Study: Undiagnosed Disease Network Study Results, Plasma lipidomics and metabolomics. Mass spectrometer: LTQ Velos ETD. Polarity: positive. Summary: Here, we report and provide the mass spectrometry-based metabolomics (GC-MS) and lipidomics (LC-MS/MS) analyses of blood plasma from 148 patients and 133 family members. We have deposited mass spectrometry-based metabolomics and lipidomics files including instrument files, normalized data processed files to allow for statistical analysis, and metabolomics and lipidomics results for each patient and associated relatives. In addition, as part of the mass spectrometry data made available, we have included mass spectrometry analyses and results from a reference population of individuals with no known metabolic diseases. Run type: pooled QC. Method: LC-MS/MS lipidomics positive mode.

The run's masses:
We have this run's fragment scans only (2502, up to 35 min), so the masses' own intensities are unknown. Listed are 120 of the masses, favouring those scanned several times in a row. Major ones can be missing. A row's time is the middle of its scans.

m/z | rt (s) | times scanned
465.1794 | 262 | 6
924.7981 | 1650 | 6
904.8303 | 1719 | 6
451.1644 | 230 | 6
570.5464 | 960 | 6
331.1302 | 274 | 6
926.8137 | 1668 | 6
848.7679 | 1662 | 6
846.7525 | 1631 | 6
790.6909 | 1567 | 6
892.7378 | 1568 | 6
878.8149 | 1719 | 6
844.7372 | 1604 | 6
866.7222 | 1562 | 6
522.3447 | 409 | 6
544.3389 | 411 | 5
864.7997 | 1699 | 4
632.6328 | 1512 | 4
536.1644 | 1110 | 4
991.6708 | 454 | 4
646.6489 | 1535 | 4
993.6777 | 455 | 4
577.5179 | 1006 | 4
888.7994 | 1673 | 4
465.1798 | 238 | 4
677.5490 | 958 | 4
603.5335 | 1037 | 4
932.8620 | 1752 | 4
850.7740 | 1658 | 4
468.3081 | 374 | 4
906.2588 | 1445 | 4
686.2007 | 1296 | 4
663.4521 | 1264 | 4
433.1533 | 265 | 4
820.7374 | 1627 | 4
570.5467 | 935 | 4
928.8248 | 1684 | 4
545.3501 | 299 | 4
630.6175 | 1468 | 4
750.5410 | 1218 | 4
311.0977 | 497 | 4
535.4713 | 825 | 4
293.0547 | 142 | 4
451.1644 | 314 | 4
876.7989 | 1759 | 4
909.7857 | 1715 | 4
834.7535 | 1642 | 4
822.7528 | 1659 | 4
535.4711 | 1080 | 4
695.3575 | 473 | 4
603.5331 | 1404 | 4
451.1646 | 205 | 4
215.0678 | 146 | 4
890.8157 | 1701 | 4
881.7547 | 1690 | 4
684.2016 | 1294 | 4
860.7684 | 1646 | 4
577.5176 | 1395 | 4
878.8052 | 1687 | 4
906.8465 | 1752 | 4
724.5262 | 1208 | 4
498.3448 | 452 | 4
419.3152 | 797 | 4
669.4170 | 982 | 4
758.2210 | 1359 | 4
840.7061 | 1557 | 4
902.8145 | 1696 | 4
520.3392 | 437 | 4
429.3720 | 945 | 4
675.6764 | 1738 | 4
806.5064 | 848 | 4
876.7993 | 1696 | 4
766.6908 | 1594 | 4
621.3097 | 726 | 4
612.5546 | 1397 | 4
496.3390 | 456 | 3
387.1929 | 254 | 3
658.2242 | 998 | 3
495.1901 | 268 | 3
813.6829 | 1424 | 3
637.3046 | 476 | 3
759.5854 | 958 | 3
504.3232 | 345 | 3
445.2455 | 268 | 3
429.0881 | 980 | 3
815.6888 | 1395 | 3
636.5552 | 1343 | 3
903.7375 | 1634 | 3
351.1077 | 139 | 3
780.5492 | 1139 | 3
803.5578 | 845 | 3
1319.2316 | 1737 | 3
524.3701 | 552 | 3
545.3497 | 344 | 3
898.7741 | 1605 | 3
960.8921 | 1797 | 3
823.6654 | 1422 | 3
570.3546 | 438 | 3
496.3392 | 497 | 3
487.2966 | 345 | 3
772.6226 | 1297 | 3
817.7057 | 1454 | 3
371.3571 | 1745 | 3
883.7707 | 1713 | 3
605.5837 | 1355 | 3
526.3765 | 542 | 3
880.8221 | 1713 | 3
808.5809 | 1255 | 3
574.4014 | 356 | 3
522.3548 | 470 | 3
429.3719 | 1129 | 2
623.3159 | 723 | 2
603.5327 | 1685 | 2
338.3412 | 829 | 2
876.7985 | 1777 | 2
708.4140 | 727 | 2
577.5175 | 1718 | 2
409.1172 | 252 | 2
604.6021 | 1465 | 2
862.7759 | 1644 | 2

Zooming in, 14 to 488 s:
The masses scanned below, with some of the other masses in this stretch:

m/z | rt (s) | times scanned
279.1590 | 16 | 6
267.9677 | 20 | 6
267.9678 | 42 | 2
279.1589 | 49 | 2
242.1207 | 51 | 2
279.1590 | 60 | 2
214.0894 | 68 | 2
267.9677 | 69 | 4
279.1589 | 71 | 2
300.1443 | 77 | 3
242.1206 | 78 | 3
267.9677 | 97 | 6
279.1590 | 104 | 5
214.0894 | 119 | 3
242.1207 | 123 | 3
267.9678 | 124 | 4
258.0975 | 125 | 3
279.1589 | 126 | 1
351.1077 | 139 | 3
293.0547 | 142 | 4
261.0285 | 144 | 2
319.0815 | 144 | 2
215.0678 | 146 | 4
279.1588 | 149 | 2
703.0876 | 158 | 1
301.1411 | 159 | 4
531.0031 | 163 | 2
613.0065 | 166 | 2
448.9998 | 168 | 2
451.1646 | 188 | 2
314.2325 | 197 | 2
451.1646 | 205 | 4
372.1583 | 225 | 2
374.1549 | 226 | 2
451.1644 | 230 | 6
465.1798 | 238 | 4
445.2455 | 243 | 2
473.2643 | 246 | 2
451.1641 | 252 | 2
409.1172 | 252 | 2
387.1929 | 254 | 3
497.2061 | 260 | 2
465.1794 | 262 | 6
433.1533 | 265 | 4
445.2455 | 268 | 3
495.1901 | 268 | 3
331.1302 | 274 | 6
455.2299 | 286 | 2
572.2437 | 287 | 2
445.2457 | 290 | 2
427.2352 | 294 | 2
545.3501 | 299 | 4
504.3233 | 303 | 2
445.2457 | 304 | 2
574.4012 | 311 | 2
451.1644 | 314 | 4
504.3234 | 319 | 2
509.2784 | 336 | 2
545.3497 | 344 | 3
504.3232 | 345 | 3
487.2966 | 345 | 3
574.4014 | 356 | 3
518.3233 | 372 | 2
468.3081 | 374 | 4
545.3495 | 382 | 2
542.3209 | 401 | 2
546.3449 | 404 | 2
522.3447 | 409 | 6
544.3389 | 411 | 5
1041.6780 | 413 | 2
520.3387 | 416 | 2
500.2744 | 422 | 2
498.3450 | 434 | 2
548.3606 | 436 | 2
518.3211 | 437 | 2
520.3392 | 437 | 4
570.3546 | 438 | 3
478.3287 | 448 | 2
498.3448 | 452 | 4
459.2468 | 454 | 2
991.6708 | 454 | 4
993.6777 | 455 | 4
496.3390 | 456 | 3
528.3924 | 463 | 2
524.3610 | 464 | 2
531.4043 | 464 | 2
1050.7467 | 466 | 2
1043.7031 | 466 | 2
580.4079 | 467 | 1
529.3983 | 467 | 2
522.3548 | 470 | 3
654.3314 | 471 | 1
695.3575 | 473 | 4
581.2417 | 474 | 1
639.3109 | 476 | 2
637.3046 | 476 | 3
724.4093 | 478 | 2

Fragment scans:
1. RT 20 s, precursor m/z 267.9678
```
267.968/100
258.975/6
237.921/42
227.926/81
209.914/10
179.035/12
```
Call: Reads as inorganic or metal-containing ion. Estimated probability 0.80.

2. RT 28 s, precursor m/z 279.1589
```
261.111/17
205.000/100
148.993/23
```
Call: The ion is C16H23O4+. A better scan would help confirm this. Much of the strong signal is not assigned to this ion.

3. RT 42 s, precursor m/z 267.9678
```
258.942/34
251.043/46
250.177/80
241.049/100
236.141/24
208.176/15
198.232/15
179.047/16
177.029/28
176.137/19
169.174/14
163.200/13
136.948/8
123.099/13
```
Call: Reads as inorganic or metal-containing ion. A better scan would help confirm this. Estimated probability 0.78.

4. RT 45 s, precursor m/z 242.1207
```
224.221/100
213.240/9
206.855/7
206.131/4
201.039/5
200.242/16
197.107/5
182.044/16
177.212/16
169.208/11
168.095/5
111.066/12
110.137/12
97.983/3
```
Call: Best ion formula, uncertain: C12H20NO2S+. A better scan would help confirm this. Much of the strong signal is not assigned to this ion.

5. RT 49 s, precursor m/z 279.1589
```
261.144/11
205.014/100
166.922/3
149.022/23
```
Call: The ion is C16H23O4+. A better scan would help confirm this. Much of the strong signal is not assigned to this ion.

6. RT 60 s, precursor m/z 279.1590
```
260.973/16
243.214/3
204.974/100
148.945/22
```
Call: The ion is C16H23O4+. A better scan would help confirm this. Much of the strong signal is not assigned to this ion.

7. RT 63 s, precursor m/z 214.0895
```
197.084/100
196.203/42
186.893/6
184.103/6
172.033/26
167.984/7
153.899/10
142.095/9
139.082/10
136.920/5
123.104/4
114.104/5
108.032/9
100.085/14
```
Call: Best ion formula, uncertain: C10H16NO2S+. A better scan would help confirm this. Much of the strong signal is not assigned to this ion.

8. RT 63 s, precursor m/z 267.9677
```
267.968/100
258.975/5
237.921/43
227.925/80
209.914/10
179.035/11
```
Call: Reads as inorganic or metal-containing ion. Estimated probability 0.80.

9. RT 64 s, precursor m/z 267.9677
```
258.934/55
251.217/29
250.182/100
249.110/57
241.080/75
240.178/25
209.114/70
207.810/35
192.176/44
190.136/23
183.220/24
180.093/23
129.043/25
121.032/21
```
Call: Reads as inorganic or metal-containing ion. A better scan would help confirm this. Estimated probability 0.78.

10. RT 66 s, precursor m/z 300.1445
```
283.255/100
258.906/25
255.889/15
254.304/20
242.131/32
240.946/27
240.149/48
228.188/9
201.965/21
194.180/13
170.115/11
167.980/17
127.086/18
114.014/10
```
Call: Small ions: 127.086 C6H11N2O+.

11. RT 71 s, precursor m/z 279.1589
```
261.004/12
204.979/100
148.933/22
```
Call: Best ion formula, uncertain: C16H23O4+. A better scan would help confirm this. Much of the strong signal is not assigned to this ion.

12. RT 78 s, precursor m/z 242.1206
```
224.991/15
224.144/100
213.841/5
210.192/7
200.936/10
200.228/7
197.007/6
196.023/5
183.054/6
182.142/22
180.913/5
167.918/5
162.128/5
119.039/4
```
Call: Best ion formula, uncertain: C12H20NO2S+. A better scan would help confirm this. Much of the strong signal is not assigned to this ion.

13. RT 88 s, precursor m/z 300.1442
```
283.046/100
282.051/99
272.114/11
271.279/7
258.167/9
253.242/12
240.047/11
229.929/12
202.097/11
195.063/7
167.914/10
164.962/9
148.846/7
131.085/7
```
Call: Mass differences fit C2H4 to 272.114. Small ions: 131.085 C10H11+.

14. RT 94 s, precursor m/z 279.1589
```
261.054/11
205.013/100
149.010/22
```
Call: The ion is C16H23O4+. A better scan would help confirm this. Much of the strong signal is not assigned to this ion.

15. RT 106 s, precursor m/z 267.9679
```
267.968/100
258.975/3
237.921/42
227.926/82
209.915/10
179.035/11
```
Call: Reads as inorganic or metal-containing ion. Estimated probability 0.80.

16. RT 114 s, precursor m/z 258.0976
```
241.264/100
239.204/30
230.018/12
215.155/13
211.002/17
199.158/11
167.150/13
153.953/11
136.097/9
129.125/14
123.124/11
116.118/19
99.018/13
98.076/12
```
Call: Small ions: 136.097 C5H14NO3+.

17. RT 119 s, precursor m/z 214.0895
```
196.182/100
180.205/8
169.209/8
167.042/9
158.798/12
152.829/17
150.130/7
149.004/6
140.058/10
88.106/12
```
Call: Best ion formula, uncertain: C10H16NO2S+. A better scan would help confirm this. Much of the strong signal is not assigned to this ion.

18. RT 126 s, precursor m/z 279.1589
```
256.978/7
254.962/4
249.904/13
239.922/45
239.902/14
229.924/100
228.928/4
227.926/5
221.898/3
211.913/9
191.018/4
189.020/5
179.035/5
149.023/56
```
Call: Best ion formula, uncertain: C16H23O4+. Much of the strong signal is not assigned to this ion.

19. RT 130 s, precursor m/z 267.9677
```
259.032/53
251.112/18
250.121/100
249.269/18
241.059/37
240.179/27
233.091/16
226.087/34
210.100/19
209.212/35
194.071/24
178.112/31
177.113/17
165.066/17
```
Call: Reads as inorganic or metal-containing ion. A better scan would help confirm this. Estimated probability 0.78.

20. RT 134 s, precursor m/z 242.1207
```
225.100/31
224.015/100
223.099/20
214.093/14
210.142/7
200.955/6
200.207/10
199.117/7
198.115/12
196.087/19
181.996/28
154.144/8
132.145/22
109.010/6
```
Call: Best ion formula, uncertain: C12H20NO2S+. A better scan would help confirm this. Much of the strong signal is not assigned to this ion.

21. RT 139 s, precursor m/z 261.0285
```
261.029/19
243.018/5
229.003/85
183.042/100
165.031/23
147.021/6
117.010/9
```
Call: Reads as metal adduct ion. Estimated probability 0.72.

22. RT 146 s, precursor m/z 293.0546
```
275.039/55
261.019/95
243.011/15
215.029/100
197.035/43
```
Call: Reads as inorganic or metal-containing ion. A better scan would help confirm this. Estimated probability 0.78.

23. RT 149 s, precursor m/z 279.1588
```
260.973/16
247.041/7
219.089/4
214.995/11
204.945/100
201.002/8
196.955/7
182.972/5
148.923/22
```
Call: The ion is C16H23O4+. A better scan would help confirm this. Much of the strong signal is not assigned to this ion.

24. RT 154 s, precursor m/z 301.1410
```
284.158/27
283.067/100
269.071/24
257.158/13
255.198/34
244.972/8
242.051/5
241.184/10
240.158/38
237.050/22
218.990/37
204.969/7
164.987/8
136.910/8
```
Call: Best ion formula, uncertain: C16H22NaO4+. A better scan would help confirm this. Much of the strong signal is not assigned to this ion.

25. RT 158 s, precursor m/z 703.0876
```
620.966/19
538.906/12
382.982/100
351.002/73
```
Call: Candidate ion formulas, none certain: C21H29N4O19P2+ 0.17.

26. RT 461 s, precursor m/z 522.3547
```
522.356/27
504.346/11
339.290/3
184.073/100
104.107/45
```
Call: Level 3: LPC 18:1 | C26H52NO7P | [M+H]+.
Fragment ions:
m/z 522.356 C26H53NO7P+ (precursor)
m/z 504.346 C26H51NO6P+ (loss of H2O)
m/z 184.073 C5H15NO4P+
m/z 104.107 C5H14NO+

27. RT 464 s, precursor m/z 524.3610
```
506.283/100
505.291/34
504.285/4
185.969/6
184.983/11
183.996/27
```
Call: The ion is C26H53NO7P+. The selected precursor is its M+2 isotope peak.

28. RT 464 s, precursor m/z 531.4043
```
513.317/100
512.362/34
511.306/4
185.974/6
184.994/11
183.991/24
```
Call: Best ion formula, uncertain: C33H55O5+. A better scan would help confirm this. Much of the strong signal is not assigned to this ion.

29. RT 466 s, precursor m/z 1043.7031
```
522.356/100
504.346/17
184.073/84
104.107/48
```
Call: Comes out with scan 26, and together they fit one molecule, C26H52NO7P, as [M+H]+ there and [2M+H]+ here. So this ion is probably C52H105N2O14P2+.
Fragment ions:
m/z 184.073 C5H15NO4P+
m/z 104.107 C5H14NO+

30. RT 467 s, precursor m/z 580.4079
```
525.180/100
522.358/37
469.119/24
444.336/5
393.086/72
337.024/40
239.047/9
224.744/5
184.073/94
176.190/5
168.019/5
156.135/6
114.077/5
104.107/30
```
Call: Best ion formula, uncertain: C28H59N3O7P+. A better scan would help confirm this. Much of the strong signal is not assigned to this ion.

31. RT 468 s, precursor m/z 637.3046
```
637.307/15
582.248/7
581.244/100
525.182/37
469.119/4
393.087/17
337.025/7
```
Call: Best ion formula, uncertain: C33H51O8P2+. Another ion of the same compound would help confirm this. Estimated probability 0.60.
Fragment ions:
m/z 637.307 C33H51O8P2+ (precursor)
m/z 581.244 C29H43O8P2+ (loss of C4H8)
m/z 525.182 C25H35O8P2+
m/z 469.119 C21H27O8P2+
m/z 393.087 C15H23O8P2+

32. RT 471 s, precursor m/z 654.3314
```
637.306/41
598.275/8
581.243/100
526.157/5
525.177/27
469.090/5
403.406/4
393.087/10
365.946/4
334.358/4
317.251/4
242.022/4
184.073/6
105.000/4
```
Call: Best ion formula, uncertain: C33H54NO8P2+. Estimated probability 0.58.
Fragment ions:
m/z 637.306 C33H51O8P2+ (loss of NH3)
m/z 581.243 C29H43O8P2+ (loss of C4H11N)
m/z 393.087 C15H23O8P2+
m/z 184.073 C5H15NO4P+
Ranked candidates for C33H50O8P2 [M+NH4]+:
0.33 CC(C)(C)c1ccc(OP2(=O)OCC3(CO2)COP(=O)(Oc2ccc(C(C)(C)C)cc2C(C)(C)C)OC3)c(C(C)(C)C)c1
0.67 none of these

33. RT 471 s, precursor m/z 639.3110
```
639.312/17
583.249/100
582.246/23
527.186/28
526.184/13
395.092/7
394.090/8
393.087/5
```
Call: Mass differences fit C4H8 to 583.249. Candidate ion formulas, none certain: C31H47N2O12+ 0.17.

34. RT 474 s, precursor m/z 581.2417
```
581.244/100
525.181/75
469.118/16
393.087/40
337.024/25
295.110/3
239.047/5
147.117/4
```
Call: Mass differences fit C4H8 to 525.181. Small ions: 147.117 C11H15+. Candidate ion formulas, none certain: C29H43O8P2+ 0.13.

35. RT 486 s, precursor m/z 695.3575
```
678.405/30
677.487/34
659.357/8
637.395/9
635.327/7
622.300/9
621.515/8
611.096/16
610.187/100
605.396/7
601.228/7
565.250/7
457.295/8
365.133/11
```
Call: Best ion formula, uncertain: C35H57N2O8P2+. Another ion of the same compound would help confirm this. Much of the strong signal is not assigned to this ion.

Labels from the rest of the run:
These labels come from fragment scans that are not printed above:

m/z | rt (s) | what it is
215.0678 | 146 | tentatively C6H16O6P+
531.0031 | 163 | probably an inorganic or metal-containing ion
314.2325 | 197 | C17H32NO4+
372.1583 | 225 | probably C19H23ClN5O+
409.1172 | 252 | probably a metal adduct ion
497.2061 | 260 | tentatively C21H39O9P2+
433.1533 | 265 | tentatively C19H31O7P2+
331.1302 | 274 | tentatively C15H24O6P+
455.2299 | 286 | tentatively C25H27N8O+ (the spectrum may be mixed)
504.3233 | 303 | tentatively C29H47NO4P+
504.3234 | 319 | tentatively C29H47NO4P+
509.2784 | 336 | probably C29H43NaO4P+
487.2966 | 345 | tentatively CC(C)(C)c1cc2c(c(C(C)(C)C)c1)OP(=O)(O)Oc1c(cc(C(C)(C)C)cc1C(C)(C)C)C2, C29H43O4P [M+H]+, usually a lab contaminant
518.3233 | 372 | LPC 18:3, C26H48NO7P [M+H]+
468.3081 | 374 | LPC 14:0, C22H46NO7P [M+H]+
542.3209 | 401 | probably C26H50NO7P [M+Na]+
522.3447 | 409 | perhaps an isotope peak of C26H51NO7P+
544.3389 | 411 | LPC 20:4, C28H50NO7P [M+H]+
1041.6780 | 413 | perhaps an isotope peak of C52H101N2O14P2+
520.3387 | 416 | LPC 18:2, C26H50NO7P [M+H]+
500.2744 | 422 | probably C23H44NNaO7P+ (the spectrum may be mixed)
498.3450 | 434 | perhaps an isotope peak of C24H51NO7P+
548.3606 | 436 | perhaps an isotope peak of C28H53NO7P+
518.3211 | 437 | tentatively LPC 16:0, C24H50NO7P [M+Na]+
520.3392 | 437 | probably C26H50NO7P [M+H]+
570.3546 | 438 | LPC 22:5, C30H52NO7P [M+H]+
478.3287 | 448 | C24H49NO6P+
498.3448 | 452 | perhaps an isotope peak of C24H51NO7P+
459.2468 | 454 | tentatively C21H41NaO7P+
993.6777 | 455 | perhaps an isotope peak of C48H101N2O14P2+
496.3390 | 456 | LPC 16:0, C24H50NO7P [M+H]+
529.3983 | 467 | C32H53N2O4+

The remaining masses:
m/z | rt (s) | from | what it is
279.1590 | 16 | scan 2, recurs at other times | probably C16H23O4+ (the spectrum may be mixed) (perhaps background, or a peak's tail)
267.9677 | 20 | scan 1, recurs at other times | probably an inorganic or metal-containing ion (perhaps background, or a peak's tail)
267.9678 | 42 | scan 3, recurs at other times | probably an inorganic or metal-containing ion (perhaps background, or a peak's tail)
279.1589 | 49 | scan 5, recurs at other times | probably C16H23O4+ (the spectrum may be mixed) (perhaps background, or a peak's tail)
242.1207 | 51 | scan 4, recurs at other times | tentatively C12H20NO2S+ (the spectrum may be mixed) (perhaps background, or a peak's tail)
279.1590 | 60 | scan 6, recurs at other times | probably C16H23O4+ (the spectrum may be mixed) (perhaps background, or a peak's tail)
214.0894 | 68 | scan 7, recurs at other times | tentatively C10H16NO2S+ (the spectrum may be mixed) (perhaps background, or a peak's tail)
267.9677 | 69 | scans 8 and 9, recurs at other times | probably an inorganic or metal-containing ion (perhaps background, or a peak's tail)
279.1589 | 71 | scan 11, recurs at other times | tentatively C16H23O4+ (the spectrum may be mixed) (perhaps background, or a peak's tail)
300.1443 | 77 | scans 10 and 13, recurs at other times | unknown (perhaps background, or a peak's tail)
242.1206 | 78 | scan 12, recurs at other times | tentatively C12H20NO2S+ (the spectrum may be mixed) (perhaps background, or a peak's tail)
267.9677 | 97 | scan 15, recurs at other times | probably an inorganic or metal-containing ion (perhaps background, or a peak's tail)
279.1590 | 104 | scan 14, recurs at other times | probably C16H23O4+ (the spectrum may be mixed) (perhaps background, or a peak's tail)
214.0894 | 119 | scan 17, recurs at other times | tentatively C10H16NO2S+ (the spectrum may be mixed) (perhaps background, or a peak's tail)
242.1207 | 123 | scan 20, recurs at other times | tentatively C12H20NO2S+ (the spectrum may be mixed) (perhaps background, or a peak's tail)
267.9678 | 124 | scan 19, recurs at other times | probably an inorganic or metal-containing ion (perhaps background, or a peak's tail)
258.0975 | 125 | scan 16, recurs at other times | unknown (perhaps background, or a peak's tail)
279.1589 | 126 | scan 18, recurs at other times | tentatively C16H23O4+ (the spectrum may be mixed) (perhaps background, or a peak's tail)
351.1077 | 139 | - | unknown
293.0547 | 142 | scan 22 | probably an inorganic or metal-containing ion
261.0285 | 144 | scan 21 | probably a metal adduct ion
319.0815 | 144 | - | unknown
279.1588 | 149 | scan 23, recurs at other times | probably C16H23O4+ (the spectrum may be mixed) (perhaps background, or a peak's tail)
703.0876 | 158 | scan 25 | unknown
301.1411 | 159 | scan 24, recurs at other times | tentatively C16H22NaO4+ (the spectrum may be mixed) (perhaps background, or a peak's tail)
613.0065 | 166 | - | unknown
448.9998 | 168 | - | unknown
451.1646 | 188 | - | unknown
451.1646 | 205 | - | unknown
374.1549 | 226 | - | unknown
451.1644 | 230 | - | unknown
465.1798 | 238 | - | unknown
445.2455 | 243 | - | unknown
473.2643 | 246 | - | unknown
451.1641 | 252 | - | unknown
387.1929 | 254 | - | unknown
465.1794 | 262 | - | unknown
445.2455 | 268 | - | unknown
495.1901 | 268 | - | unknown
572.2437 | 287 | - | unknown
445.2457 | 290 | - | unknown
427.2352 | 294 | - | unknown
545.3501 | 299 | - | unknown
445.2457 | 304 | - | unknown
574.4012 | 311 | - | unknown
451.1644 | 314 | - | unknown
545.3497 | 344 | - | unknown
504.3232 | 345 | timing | probably [M+NH4]+ of the molecule that gives 487.2966 (C29H43O4P), usually a lab contaminant
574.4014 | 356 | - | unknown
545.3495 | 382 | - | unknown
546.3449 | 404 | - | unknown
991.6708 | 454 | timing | probably [2M+H]+ of the molecule that gives 496.3390 (LPC 16:0)
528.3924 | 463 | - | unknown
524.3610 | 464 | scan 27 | perhaps an isotope peak of C26H53NO7P+
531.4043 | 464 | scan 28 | tentatively C33H55O5+ (the spectrum may be mixed)
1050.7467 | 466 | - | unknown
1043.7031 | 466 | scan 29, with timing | probably [2M+H]+ of the molecule that gives 522.3548 (LPC 18:1)
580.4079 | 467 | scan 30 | tentatively C28H59N3O7P+ (the spectrum may be mixed)
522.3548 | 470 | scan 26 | LPC 18:1, C26H52NO7P [M+H]+
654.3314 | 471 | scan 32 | tentatively C33H54NO8P2+
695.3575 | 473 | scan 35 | tentatively C35H57N2O8P2+ (the spectrum may be mixed)
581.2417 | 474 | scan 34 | unknown
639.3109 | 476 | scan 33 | unknown
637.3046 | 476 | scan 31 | tentatively C33H51O8P2+
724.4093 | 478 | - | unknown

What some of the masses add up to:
- At 345 s, 2 masses probably come from one molecule, tentatively CC(C)(C)c1cc2c(c(C(C)(C)C)c1)OP(=O)(O)Oc1c(cc(C(C)(C)C)cc1C(C)(C)C)C2 (C29H43O4P), usually a lab contaminant: 487.2966 [M+H]+ and 504.3232 [M+NH4]+.
- At 456 s, 2 masses probably come from one molecule, LPC 16:0 (C24H50NO7P): 496.3390 [M+H]+ and 991.6708 [2M+H]+.
- At 470 s, 2 masses probably come from one molecule, LPC 18:1 (C26H52NO7P): 522.3548 [M+H]+ and 1043.7031 [2M+H]+.